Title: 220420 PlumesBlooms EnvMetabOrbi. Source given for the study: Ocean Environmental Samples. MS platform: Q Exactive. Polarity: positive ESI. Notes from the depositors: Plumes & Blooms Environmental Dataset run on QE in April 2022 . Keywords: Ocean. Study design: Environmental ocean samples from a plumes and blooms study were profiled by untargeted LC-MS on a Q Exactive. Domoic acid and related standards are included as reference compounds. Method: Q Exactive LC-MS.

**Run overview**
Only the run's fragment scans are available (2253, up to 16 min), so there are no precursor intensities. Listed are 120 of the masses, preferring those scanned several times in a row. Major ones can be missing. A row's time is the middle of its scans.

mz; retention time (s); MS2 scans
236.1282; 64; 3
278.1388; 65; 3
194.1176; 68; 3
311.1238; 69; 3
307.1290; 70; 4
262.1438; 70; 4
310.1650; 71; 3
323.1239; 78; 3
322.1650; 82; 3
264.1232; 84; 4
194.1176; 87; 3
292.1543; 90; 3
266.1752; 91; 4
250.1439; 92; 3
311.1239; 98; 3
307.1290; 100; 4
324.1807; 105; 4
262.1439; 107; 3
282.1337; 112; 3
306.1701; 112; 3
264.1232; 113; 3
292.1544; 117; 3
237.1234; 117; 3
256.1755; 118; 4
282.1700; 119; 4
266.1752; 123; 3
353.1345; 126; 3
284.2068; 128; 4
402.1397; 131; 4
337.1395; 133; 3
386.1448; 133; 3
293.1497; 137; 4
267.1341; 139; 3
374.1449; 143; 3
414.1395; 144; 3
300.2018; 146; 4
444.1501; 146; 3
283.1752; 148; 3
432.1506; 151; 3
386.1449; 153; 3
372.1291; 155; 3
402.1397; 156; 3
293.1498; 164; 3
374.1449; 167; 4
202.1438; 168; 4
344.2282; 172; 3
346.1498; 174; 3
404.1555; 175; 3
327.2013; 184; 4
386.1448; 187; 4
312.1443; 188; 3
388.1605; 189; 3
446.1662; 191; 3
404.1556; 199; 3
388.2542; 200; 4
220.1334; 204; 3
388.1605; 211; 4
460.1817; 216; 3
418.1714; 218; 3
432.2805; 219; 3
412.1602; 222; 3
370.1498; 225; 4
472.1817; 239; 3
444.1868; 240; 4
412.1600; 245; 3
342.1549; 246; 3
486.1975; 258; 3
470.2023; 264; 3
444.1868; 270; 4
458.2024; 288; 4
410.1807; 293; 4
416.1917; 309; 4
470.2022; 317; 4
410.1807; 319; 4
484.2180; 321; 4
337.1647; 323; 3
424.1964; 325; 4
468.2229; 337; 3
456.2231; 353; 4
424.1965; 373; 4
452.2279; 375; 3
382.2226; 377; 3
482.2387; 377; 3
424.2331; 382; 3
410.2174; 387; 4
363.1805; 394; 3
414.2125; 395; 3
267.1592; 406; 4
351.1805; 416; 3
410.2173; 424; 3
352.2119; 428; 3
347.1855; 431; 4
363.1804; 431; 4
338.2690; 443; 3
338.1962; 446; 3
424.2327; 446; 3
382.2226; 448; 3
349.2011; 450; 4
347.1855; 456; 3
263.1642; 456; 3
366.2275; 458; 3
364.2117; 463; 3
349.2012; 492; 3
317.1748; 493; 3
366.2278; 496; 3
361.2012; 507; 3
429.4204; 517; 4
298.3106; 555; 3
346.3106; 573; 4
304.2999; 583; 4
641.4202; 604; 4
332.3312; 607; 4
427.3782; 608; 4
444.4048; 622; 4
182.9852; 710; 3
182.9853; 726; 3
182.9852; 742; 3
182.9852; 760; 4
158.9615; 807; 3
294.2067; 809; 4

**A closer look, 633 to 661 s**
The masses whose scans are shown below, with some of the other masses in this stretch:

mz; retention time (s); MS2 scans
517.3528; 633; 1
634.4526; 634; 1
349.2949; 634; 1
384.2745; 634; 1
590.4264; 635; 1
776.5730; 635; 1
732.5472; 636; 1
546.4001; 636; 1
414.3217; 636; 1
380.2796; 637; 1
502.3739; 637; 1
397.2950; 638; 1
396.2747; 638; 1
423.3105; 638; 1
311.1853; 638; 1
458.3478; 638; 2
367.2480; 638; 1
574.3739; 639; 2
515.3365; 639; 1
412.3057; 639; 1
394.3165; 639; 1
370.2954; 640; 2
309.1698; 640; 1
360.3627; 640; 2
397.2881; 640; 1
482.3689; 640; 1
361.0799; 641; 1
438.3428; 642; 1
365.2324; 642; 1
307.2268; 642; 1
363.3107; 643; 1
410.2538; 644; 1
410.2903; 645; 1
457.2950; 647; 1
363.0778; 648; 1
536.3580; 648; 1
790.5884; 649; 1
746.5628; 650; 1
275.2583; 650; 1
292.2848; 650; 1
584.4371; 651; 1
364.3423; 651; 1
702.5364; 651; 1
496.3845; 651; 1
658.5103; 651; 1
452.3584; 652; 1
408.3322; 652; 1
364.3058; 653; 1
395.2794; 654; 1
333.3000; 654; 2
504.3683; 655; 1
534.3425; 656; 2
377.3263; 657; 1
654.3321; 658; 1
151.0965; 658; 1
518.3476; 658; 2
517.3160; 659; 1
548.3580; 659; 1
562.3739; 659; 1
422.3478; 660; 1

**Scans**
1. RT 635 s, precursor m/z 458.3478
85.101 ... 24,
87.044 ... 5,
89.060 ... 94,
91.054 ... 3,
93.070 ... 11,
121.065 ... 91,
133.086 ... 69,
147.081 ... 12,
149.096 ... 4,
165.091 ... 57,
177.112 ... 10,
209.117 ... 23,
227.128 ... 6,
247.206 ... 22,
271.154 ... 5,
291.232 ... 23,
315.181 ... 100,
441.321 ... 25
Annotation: C25H48NO6+; most likely C25H44O6 as [M+NH4]+. No structure assigned. Estimated probability 1.00. Class: Benzene and substituted derivatives.
Structure candidates for C25H44O6 [M+NH4]+, most likely first:
  CCCCCCC(C)(C)c1ccc(OCCOCCOCCOCCOCCO)cc1 0.28
  CCCCCCCCCc1ccc(OCCOCCOCCOCCOCCO)cc1 0.14
  none of these 0.58
Peak assignments:
  85.101 C6H13+
  87.044 C4H7O2+
  93.070 C7H9+
  121.065 C8H9O+
  147.081 C10H11O+
  165.091 C10H13O2+
  209.117 C12H17O3+
  227.128 C12H19O4+
  247.206 C17H27O+
  271.154 C14H23O5+
  315.181 C16H27O6+
  441.321 C25H45O6+ (NH3 lost)

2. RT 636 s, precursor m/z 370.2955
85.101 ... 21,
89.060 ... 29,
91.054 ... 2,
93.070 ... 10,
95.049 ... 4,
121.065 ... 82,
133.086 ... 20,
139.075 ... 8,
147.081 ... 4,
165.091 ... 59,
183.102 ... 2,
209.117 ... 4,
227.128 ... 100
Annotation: C21H40NO4+; most likely C21H36O4 as [M+NH4]+. No structure assigned. Estimated probability 0.99. Class: Phenol ethers.
Structure candidates for C21H36O4 [M+NH4]+, most likely first:
  CCCCCCC(C)(C)c1ccc(OCCOCCOCCO)cc1 0.29
  none of these 0.71
Peak assignments:
  85.101 C6H13+
  93.070 C7H9+
  95.049 C6H7O+
  121.065 C8H9O+
  139.075 C8H11O2+
  147.081 C10H11O+
  165.091 C10H13O2+
  227.128 C12H19O4+

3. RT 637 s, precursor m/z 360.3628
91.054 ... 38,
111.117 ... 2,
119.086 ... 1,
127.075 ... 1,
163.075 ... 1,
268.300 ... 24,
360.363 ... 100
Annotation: Composition C25H46N+; not identified further. Estimated probability 1.00. Class: Benzene and substituted derivatives.
Peak assignments:
  91.054 C7H7+
  111.117 C8H15+
  268.300 C18H38N+ (C7H8 lost)
  360.363 precursor

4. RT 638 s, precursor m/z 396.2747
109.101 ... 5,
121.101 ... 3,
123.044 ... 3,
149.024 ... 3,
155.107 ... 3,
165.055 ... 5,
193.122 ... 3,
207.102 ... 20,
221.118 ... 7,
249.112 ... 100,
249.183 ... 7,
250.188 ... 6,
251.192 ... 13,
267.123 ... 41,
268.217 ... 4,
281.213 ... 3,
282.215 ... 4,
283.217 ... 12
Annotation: C22H38NO5+; most likely C22H34O5 as [M+NH4]+. No structure assigned. Some main peaks are unassigned, so the spectrum may be mixed.

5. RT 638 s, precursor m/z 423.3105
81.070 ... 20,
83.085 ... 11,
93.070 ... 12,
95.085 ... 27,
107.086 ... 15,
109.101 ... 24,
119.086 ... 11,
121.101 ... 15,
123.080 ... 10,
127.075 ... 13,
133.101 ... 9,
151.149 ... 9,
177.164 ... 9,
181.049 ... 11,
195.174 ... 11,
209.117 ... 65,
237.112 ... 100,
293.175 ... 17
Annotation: Ion formula probably C25H43O5+. Estimated probability 0.81.
Peak assignments:
  81.070 C6H9+
  83.085 C6H11+
  93.070 C7H9+
  95.085 C7H11+
  107.086 C8H11+
  109.101 C8H13+
  119.086 C9H11+
  121.101 C9H13+
  123.080 C8H11O+
  127.075 C7H11O2+
  133.101 C10H13+
  151.149 C11H19+
  177.164 C13H21+
  181.049 C9H9O4+
  195.174 C13H23O+
  209.117 C12H17O3+
  237.112 C13H17O4+
  293.175 C17H25O4+

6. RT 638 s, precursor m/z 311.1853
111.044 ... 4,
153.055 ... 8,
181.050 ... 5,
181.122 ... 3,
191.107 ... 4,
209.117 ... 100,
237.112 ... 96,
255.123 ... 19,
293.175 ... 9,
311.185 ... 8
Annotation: Ion formula probably C17H27O5+. Estimated probability 0.83.
Peak assignments:
  153.055 C8H9O3+
  181.050 C9H9O4+
  191.107 C12H15O2+
  209.117 C12H17O3+
  237.112 C13H17O4+ (C4H10O lost)
  255.123 C13H19O5+ (C4H8 lost)
  293.175 C17H25O4+ (H2O lost)
  311.185 precursor

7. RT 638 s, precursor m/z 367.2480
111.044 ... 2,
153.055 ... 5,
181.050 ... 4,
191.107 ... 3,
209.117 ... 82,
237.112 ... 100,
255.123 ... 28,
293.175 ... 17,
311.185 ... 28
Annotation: Ion formula probably C21H35O5+. Estimated probability 0.87.
Peak assignments:
  153.055 C8H9O3+
  209.117 C12H17O3+
  237.112 C13H17O4+
  255.123 C13H19O5+
  293.175 C17H25O4+ (C4H10O lost)
  311.185 C17H27O5+ (C4H8 lost)

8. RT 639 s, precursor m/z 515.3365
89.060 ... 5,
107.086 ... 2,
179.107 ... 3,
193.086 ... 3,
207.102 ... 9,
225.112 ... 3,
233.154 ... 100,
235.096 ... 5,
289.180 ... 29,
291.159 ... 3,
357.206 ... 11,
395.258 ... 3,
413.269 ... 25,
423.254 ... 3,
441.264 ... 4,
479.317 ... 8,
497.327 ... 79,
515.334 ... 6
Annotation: Composition C31H47O6+; not identified further. Estimated probability 1.00.
Peak assignments:
  207.102 C12H15O3+
  233.154 C15H21O2+
  235.096 C13H15O4+
  289.180 C18H25O3+
  357.206 C22H29O4+
  413.269 C26H37O4+
  441.264 C27H37O5+ (C4H10O lost)
  479.317 C31H43O4+ (2 H2O lost)
  497.327 C31H45O5+ (H2O lost)
  515.334 precursor

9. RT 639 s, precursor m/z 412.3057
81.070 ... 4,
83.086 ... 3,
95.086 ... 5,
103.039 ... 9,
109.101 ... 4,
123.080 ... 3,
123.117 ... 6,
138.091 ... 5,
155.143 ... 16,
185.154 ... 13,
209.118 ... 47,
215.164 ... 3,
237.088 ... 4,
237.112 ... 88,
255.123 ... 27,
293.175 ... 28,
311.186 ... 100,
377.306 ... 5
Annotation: C23H42NO5+; most likely C23H38O5 as [M+NH4]+. No structure assigned. Estimated probability 0.79.
Peak assignments:
  95.086 C7H11+
  103.039 C4H7O3+
  109.101 C8H13+
  123.117 C9H15+
  155.143 C10H19O+
  185.154 C11H21O2+
  209.118 C12H17O3+
  255.123 C13H19O5+
  311.186 C17H27O5+

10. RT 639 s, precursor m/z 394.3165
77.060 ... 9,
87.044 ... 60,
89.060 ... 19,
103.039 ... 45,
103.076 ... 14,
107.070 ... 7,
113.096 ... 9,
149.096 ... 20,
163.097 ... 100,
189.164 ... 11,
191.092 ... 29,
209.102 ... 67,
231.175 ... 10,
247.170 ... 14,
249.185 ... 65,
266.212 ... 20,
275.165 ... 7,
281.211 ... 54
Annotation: C20H44NO6+; most likely C20H40O6 as [M+NH4]+. No structure assigned. A better scan would help confirm this. Estimated probability 0.91.
Peak assignments:
  77.060 C3H9O2+
  87.044 C4H7O2+
  89.060 C4H9O2+
  103.039 C4H7O3+
  103.076 C5H11O2+
  107.070 C4H11O3+
  113.096 C7H13O+
  149.096 C10H13O+
  163.097 C7H15O4+
  189.164 C14H21+
  191.092 C8H15O5+
  209.102 C8H17O6+
  281.211 C17H29O3+

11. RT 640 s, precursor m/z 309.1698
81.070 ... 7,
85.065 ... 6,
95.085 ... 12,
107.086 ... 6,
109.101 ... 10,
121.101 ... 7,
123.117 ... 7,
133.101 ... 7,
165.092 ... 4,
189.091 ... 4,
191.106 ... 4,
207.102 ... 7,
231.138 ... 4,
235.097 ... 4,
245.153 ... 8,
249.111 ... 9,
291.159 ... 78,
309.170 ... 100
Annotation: Composition C17H25O5+; not identified further. Estimated probability 1.00.
Peak assignments:
  81.070 C6H9+
  85.065 C5H9O+
  95.085 C7H11+
  107.086 C8H11+
  109.101 C8H13+
  121.101 C9H13+
  123.117 C9H15+
  133.101 C10H13+
  165.092 C10H13O2+
  189.091 C12H13O2+
  191.106 C12H15O2+
  207.102 C12H15O3+
  231.138 C15H19O2+ (C2H6O3 lost)
  235.097 C13H15O4+ (C4H10O lost)
  245.153 C16H21O2+ (CH2O2 + H2O lost)
  249.111 C14H17O4+ (C3H8O lost)
  291.159 C17H23O4+ (H2O lost)
  309.170 precursor

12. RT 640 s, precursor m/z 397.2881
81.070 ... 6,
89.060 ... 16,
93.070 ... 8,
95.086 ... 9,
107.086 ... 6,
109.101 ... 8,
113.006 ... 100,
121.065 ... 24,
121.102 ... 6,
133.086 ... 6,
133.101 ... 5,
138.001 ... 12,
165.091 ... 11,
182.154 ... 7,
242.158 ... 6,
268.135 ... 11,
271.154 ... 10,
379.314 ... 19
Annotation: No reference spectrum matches. No confident formula. Fragments with one fitting formula: 133.101 C10H13+, 133.086 C6H13O3+, 121.065 C8H9O+, 109.101 C8H13+, 107.086 C8H11+, 95.086 C7H11+, 93.070 C7H9+, 89.060 C4H9O2+, 81.070 C6H9+. Often a marker: 89.060 (polyethylene glycol unit); isomers are possible.

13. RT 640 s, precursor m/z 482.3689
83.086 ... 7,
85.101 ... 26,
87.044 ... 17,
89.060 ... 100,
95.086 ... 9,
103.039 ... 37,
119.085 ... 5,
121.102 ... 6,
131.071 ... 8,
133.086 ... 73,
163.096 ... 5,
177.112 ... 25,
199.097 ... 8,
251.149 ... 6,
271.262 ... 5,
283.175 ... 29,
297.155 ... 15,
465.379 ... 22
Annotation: C24H52NO8+; most likely C24H48O8 as [M+NH4]+. No structure assigned. Estimated probability 0.79.
Structure candidates for C24H48O8 [M+NH4]+, most likely first:
  3,6,9,12,15,18-Hexaoxatriacontanoic acid, CCCCCCCCCCCCOCCOCCOCCOCCOCCOCC(=O)O 0.24
  none of these 0.76
Peak assignments:
  83.086 C6H11+
  85.101 C6H13+
  87.044 C4H7O2+
  89.060 C4H9O2+
  95.086 C7H11+
  103.039 C4H7O3+
  119.085 C9H11+
  121.102 C9H13+
  131.071 C6H11O3+
  133.086 C6H13O3+
  163.096 C7H15O4+
  177.112 C8H17O4+
  199.097 C10H15O4+
  251.149 C11H23O6+
  283.175 C12H27O7+
  297.155 C12H25O8+

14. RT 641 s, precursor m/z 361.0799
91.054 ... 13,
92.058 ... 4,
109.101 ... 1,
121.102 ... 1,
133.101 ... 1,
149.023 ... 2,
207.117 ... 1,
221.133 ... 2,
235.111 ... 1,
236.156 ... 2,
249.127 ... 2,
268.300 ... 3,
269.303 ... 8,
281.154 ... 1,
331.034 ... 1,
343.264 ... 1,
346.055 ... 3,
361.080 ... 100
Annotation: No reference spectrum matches. No confident formula. Fragments with one fitting formula: 133.101 C10H13+, 121.102 C9H13+, 109.101 C8H13+, 91.054 C7H7+. Often a marker: 91.054 (benzyl or tropylium); isomers are possible.

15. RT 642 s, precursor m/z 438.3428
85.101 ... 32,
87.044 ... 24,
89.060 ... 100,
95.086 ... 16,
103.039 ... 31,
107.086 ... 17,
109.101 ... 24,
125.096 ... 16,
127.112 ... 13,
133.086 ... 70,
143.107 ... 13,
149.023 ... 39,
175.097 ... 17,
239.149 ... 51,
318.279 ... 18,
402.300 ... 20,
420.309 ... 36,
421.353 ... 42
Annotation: Tentatively CCCCCCCCCCCC(=O)OCCOCCOCCOCCOCCO or a related isomer (C22H44O7, [M+NH4]+). A better scan would help confirm this. Estimated probability 0.50.
Structure candidates for C22H44O7 [M+NH4]+, most likely first:
  CCCCCCCCCCCC(=O)OCCOCCOCCOCCOCCO 0.35
  none of these 0.65
Peak assignments:
  85.101 C6H13+
  87.044 C4H7O2+
  89.060 C4H9O2+
  95.086 C7H11+
  103.039 C4H7O3+
  107.086 C8H11+
  109.101 C8H13+
  125.096 C8H13O+
  127.112 C8H15O+
  133.086 C6H13O3+
  143.107 C8H15O2+
  175.097 C8H15O4+
  239.149 C10H23O6+
  318.279 C21H36NO+

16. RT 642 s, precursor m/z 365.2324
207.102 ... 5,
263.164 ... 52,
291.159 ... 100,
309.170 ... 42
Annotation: Ion formula probably C21H33O5+. Estimated probability 0.65.
Peak assignments:
  207.102 C12H15O3+
  263.164 C16H23O3+
  291.159 C17H23O4+ (C4H10O lost)
  309.170 C17H25O5+ (C4H8 lost)

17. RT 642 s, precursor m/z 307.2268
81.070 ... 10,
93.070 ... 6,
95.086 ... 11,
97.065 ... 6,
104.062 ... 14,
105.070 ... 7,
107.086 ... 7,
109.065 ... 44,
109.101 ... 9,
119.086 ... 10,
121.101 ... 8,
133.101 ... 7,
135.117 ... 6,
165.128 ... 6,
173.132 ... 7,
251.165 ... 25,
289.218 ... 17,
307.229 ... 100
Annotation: Composition C19H31O3+; not identified further. Estimated probability 1.00.
Peak assignments:
  81.070 C6H9+
  93.070 C7H9+
  95.086 C7H11+
  97.065 C6H9O+
  104.062 C8H8+•
  105.070 C8H9+
  107.086 C8H11+
  109.065 C7H9O+
  109.101 C8H13+
  119.086 C9H11+
  121.101 C9H13+
  133.101 C10H13+
  135.117 C10H15+
  165.128 C11H17O+
  173.132 C13H17+
  251.165 C15H23O3+ (C4H8 lost)
  307.229 precursor

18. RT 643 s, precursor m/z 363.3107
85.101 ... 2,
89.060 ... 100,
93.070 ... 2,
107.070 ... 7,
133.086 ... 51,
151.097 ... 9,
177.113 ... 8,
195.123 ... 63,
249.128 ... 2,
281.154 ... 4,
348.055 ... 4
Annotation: C20H43O5+; most likely C20H42O5 as [M+H]+. No structure assigned. Estimated probability 0.97. Class: Organooxygen compounds.
Peak assignments:
  107.070 C4H11O3+
  151.097 C6H15O4+
  195.123 C8H19O5+

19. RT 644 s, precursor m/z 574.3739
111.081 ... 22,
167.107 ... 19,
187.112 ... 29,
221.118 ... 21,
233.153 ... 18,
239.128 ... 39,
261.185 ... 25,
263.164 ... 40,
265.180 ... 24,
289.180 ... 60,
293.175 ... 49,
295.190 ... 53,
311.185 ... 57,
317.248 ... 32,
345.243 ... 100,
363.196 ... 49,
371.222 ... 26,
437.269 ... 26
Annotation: C33H52NO7+; most likely C33H48O7 as [M+NH4]+. No structure assigned. Estimated probability 0.95.
Peak assignments:
  111.081 C7H11O+
  167.107 C10H15O2+
  187.112 C13H15O+
  221.118 C13H17O3+
  233.153 C15H21O2+
  239.128 C13H19O4+
  261.185 C17H25O2+
  263.164 C16H23O3+
  265.180 C16H25O3+
  289.180 C18H25O3+
  293.175 C17H25O4+
  295.190 C17H27O4+
  311.185 C17H27O5+
  317.248 C21H33O2+
  345.243 C22H33O3+
  371.222 C23H31O4+

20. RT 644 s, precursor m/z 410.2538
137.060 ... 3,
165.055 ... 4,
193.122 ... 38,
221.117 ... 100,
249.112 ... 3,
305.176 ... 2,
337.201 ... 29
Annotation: Composition C22H36NO6+; not identified further. Estimated probability 0.97.
Peak assignments:
  165.055 C9H9O3+
  193.122 C12H17O2+
  221.117 C13H17O3+
  337.201 C19H29O5+ (C3H7NO lost)

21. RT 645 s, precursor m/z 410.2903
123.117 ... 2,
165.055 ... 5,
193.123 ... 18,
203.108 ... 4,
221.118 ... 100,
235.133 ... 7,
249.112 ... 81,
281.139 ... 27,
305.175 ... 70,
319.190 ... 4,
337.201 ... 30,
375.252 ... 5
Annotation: C23H40NO5+; most likely C23H36O5 as [M+NH4]+. No structure assigned. Estimated probability 0.73.
Peak assignments:
  165.055 C9H9O3+
  193.123 C12H17O2+
  203.108 C13H15O2+
  221.118 C13H17O3+
  235.133 C14H19O3+
  281.139 C15H21O5+
  337.201 C19H29O5+ (C4H11N lost)
  375.252 C23H35O4+ (H2O + NH3 lost)

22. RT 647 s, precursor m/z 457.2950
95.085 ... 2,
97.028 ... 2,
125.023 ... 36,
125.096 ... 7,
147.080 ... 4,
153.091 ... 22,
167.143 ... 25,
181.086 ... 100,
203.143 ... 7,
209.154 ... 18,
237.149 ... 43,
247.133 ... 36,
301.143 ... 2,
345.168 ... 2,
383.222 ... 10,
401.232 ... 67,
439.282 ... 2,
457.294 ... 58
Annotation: Composition C28H41O5+; not identified further. Estimated probability 0.97.
Peak assignments:
  125.023 C6H5O3+
  125.096 C8H13O+
  147.080 C10H11O+
  153.091 C9H13O2+
  167.143 C11H19O+
  181.086 C10H13O3+
  203.143 C14H19O+
  209.154 C13H21O2+
  237.149 C14H21O3+
  247.133 C15H19O3+
  383.222 C24H31O4+ (C4H10O lost)
  401.232 C24H33O5+ (C4H8 lost)
  457.294 precursor

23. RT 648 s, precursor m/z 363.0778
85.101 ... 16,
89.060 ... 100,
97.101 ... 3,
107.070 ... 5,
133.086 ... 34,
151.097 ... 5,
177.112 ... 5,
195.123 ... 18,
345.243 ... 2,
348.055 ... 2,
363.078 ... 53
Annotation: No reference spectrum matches. Formula candidates: C10H19O14+ 0.14. Fragments with one fitting formula: 133.086 C6H13O3+, 89.060 C4H9O2+, 85.101 C6H13+. Often a marker: 133.086 (polyethylene glycol unit), 89.060 (polyethylene glycol unit); isomers are possible.

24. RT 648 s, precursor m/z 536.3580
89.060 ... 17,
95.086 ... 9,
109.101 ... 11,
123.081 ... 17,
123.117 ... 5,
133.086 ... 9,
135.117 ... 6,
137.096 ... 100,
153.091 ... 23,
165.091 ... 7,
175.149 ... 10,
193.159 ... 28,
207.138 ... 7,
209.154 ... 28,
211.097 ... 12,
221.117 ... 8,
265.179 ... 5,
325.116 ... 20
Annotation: Ion formula probably C30H50NO7+. Estimated probability 0.73.
Peak assignments:
  95.086 C7H11+
  109.101 C8H13+
  123.081 C8H11O+
  123.117 C9H15+
  135.117 C10H15+
  137.096 C9H13O+
  153.091 C9H13O2+
  165.091 C10H13O2+
  175.149 C13H19+
  193.159 C13H21O+
  207.138 C13H19O2+
  209.154 C13H21O2+
  211.097 C11H15O4+
  221.117 C13H17O3+
  265.179 C16H25O3+
  325.116 C15H19NO7+•

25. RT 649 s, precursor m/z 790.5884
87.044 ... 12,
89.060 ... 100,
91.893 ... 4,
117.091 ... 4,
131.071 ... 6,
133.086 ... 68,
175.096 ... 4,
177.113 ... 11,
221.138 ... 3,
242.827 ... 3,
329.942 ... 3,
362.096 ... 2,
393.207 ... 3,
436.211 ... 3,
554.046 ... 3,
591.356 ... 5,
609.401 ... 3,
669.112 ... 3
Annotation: C39H84NO14+; most likely C39H80O14 as [M+NH4]+. No structure assigned. Estimated probability 0.75. Class: Organooxygen compounds.
Peak assignments:
  87.044 C4H7O2+
  89.060 C4H9O2+
  131.071 C6H11O3+
  133.086 C6H13O3+

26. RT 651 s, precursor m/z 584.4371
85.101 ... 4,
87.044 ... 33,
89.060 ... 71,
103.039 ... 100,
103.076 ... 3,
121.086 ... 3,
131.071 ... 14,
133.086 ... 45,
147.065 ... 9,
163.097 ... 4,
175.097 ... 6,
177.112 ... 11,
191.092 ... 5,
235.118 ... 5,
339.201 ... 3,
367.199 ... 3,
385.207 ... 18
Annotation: C29H62NO10+; most likely C29H58O10 as [M+NH4]+. No structure assigned. Estimated probability 0.99. Class: Carboxylic acids and derivatives.
Structure candidates for C29H58O10 [M+NH4]+, most likely first:
  CCCCCCCCCCCCCOCCOCCOCCOCCOCCOCCOCCOCC(=O)O 0.24
  none of these 0.76
Peak assignments:
  87.044 C4H7O2+
  89.060 C4H9O2+
  103.039 C4H7O3+
  131.071 C6H11O3+
  133.086 C6H13O3+
  147.065 C6H11O4+
  175.097 C8H15O4+
  177.112 C8H17O4+
  191.092 C8H15O5+
  235.118 C10H19O6+
  385.207 C16H33O10+

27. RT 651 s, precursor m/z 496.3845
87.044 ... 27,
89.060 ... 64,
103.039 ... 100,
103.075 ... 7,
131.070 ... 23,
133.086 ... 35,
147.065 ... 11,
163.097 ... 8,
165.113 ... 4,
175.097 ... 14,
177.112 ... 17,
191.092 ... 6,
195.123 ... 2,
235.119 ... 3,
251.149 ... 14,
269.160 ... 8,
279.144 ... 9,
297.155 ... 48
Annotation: C25H54NO8+; most likely C25H50O8 as [M+NH4]+. No structure assigned. Estimated probability 0.92. Class: Carboxylic acids and derivatives.
Peak assignments:
  87.044 C4H7O2+
  89.060 C4H9O2+
  103.039 C4H7O3+
  103.075 C5H11O2+
  131.070 C6H11O3+
  133.086 C6H13O3+
  147.065 C6H11O4+
  163.097 C7H15O4+
  175.097 C8H15O4+
  177.112 C8H17O4+
  191.092 C8H15O5+
  251.149 C11H23O6+
  269.160 C11H25O7+
  297.155 C12H25O8+

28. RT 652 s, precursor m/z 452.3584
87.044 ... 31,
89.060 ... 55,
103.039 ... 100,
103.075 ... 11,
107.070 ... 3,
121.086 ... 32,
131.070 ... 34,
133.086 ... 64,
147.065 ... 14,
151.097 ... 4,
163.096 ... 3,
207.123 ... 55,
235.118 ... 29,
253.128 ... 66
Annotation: C23H50NO7+; most likely C23H46O7 as [M+NH4]+. No structure assigned. Estimated probability 0.94. Class: Carboxylic acids and derivatives.
Peak assignments:
  87.044 C4H7O2+
  89.060 C4H9O2+
  103.039 C4H7O3+
  103.075 C5H11O2+
  121.086 C5H13O3+
  131.070 C6H11O3+
  133.086 C6H13O3+
  147.065 C6H11O4+
  151.097 C6H15O4+
  207.123 C9H19O5+
  235.118 C10H19O6+
  253.128 C10H21O7+

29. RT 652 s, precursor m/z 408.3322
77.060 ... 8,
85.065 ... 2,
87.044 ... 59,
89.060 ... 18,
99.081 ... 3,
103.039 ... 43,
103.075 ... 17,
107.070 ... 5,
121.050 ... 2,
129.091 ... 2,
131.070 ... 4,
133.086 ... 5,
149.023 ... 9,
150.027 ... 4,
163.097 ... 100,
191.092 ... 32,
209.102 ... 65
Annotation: C21H46NO6+; most likely C21H42O6 as [M+NH4]+. No structure assigned. Estimated probability 0.92.
Peak assignments:
  77.060 C3H9O2+
  87.044 C4H7O2+
  103.039 C4H7O3+
  103.075 C5H11O2+
  107.070 C4H11O3+
  131.070 C6H11O3+
  163.097 C7H15O4+
  191.092 C8H15O5+
  209.102 C8H17O6+

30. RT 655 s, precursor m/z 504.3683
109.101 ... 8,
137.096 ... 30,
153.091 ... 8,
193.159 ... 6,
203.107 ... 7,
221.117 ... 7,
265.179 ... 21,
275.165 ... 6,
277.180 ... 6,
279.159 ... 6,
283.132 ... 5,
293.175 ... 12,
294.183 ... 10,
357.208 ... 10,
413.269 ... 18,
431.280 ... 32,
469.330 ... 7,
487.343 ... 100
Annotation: Ion formula probably C30H50NO5+. Estimated probability 0.87.
Peak assignments:
  109.101 C8H13+
  137.096 C9H13O+
  153.091 C9H13O2+
  193.159 C13H21O+
  203.107 C13H15O2+
  221.117 C13H17O3+
  265.179 C16H25O3+
  275.165 C17H23O3+
  277.180 C17H25O3+
  279.159 C16H23O4+
  293.175 C17H25O4+
  431.280 C26H39O5+ (C4H11N lost)
  487.343 C30H47O5+ (NH3 lost)

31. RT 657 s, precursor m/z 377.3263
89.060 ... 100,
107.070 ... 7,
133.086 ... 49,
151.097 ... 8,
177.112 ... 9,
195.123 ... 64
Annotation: C21H45O5+; most likely C21H44O5 as [M+H]+. No structure assigned. Estimated probability 0.98. Class: Organooxygen compounds.
Structure candidates for C21H44O5 [M+H]+, most likely first:
  2-[2-[2-(2-tridecoxyethoxy)ethoxy]ethoxy]ethanol, CCCCCCCCCCCCCOCCOCCOCCOCCO 0.46
  2-[2-[2-[2-(11-methyldodecoxy)ethoxy]ethoxy]ethoxy]ethanol, CC(C)CCCCCCCCCCOCCOCCOCCOCCO 0.03
  none of these 0.51
Peak assignments:
  107.070 C4H11O3+
  151.097 C6H15O4+
  195.123 C8H19O5+

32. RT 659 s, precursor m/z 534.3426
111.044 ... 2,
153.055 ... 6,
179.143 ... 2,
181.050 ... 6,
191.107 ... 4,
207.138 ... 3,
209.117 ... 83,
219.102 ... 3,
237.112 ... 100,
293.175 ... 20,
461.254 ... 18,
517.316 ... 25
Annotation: C30H48NO7+; most likely C30H44O7 as [M+NH4]+. No structure assigned. Estimated probability 0.93.
Peak assignments:
  153.055 C8H9O3+
  181.050 C9H9O4+
  191.107 C12H15O2+
  209.117 C12H17O3+
  237.112 C13H17O4+
  293.175 C17H25O4+
  461.254 C26H37O7+ (C4H11N lost)
  517.316 C30H45O7+ (NH3 lost)

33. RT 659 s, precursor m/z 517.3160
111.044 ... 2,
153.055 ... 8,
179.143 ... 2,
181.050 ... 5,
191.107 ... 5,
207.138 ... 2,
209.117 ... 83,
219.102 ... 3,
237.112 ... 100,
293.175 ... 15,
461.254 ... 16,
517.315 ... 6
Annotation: Elutes with scan 32, and together they fit one molecule, C30H44O7, as [M+NH4]+ there and [M+H]+ here. The ion is then C30H45O7+.
Peak assignments:
  153.055 C8H9O3+
  181.050 C9H9O4+
  191.107 C12H15O2+
  209.117 C12H17O3+
  237.112 C13H17O4+
  293.175 C17H25O4+
  461.254 C26H37O7+ (C4H8 lost)
  517.315 precursor

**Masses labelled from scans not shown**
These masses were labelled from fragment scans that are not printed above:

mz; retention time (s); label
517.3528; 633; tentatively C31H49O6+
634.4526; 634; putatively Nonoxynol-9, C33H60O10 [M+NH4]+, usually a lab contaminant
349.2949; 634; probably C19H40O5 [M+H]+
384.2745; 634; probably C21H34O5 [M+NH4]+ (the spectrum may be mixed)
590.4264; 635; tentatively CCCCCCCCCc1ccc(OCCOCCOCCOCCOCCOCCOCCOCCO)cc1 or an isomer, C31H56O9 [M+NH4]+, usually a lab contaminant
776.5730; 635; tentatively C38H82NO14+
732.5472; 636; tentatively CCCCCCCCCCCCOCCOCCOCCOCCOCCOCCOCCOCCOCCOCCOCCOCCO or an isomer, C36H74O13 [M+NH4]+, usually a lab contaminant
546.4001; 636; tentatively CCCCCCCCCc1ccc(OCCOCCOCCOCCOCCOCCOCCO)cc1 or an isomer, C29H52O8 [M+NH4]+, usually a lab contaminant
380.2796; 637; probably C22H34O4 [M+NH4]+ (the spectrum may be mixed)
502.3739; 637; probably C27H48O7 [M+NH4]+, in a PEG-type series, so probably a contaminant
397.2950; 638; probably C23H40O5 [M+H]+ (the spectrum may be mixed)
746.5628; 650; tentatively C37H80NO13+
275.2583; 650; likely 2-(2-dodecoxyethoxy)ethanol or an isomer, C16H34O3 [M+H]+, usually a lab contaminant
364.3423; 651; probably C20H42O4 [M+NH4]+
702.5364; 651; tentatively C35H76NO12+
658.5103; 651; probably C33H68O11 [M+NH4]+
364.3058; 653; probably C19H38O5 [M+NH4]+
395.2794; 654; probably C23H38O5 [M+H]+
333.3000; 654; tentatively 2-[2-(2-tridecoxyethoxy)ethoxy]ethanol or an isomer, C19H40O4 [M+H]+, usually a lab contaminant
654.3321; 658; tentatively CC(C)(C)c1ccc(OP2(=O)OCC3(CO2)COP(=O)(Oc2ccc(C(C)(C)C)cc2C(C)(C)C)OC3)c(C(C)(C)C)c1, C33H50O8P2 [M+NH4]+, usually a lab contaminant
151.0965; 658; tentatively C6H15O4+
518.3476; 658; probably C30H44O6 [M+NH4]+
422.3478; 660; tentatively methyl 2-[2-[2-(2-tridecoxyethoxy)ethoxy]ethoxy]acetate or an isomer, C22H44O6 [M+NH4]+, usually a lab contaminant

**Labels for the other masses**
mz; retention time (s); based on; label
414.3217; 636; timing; probably [M+NH4]+ of the molecule that gives 397.2950 (C23H40O5)
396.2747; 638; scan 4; probably C22H34O5 [M+NH4]+ (the spectrum may be mixed)
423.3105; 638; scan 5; tentatively C25H43O5+
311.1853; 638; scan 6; tentatively C17H27O5+
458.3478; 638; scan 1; probably C25H44O6 [M+NH4]+, in a PEG-type series, so probably a contaminant
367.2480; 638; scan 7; tentatively C21H35O5+
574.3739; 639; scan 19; probably C33H48O7 [M+NH4]+
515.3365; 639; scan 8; C31H47O6+
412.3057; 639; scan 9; probably C23H38O5 [M+NH4]+
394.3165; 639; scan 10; probably C20H40O6 [M+NH4]+
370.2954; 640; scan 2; probably C21H36O4 [M+NH4]+, in a PEG-type series, so probably a contaminant
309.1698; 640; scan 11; C17H25O5+
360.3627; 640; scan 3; C25H46N+
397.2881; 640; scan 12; not assigned
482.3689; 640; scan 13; probably C24H48O8 [M+NH4]+
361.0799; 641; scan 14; not assigned
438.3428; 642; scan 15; tentatively CCCCCCCCCCCC(=O)OCCOCCOCCOCCOCCO or an isomer, C22H44O7 [M+NH4]+, usually a lab contaminant
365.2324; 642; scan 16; tentatively C21H33O5+
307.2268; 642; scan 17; C19H31O3+
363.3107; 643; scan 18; probably C20H42O5 [M+H]+
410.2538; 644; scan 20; C22H36NO6+
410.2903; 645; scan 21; probably C23H36O5 [M+NH4]+
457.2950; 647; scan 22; C28H41O5+
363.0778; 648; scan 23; not assigned
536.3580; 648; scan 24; tentatively C30H50NO7+
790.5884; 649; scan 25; probably C39H80O14 [M+NH4]+
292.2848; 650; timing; probably [M+NH4]+ of the molecule that gives 275.2583 (likely 2-(2-dodecoxyethoxy)ethanol or an isomer), usually a lab contaminant
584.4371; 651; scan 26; probably C29H58O10 [M+NH4]+
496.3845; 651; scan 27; probably C25H50O8 [M+NH4]+
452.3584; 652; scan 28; probably C23H46O7 [M+NH4]+
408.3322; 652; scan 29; probably C21H42O6 [M+NH4]+
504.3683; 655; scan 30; tentatively C30H50NO5+
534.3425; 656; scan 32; probably C30H44O7 [M+NH4]+
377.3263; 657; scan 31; probably C21H44O5 [M+H]+
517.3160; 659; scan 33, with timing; probably [M+H]+ of the molecule that gives 534.3425 (C30H44O7)
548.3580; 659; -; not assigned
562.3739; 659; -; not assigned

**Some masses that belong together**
- At 638 s, 2 masses probably come from one molecule, C23H40O5: 397.2950 [M+H]+ and 414.3217 [M+NH4]+.
- At 650 s, 2 masses probably come from one molecule, likely 2-(2-dodecoxyethoxy)ethanol or an isomer (C16H34O3), usually a lab contaminant: 275.2583 [M+H]+ and 292.2848 [M+NH4]+.
- At 656 s, 2 masses probably come from one molecule, C30H44O7: 534.3425 [M+NH4]+ and 517.3160 [M+H]+.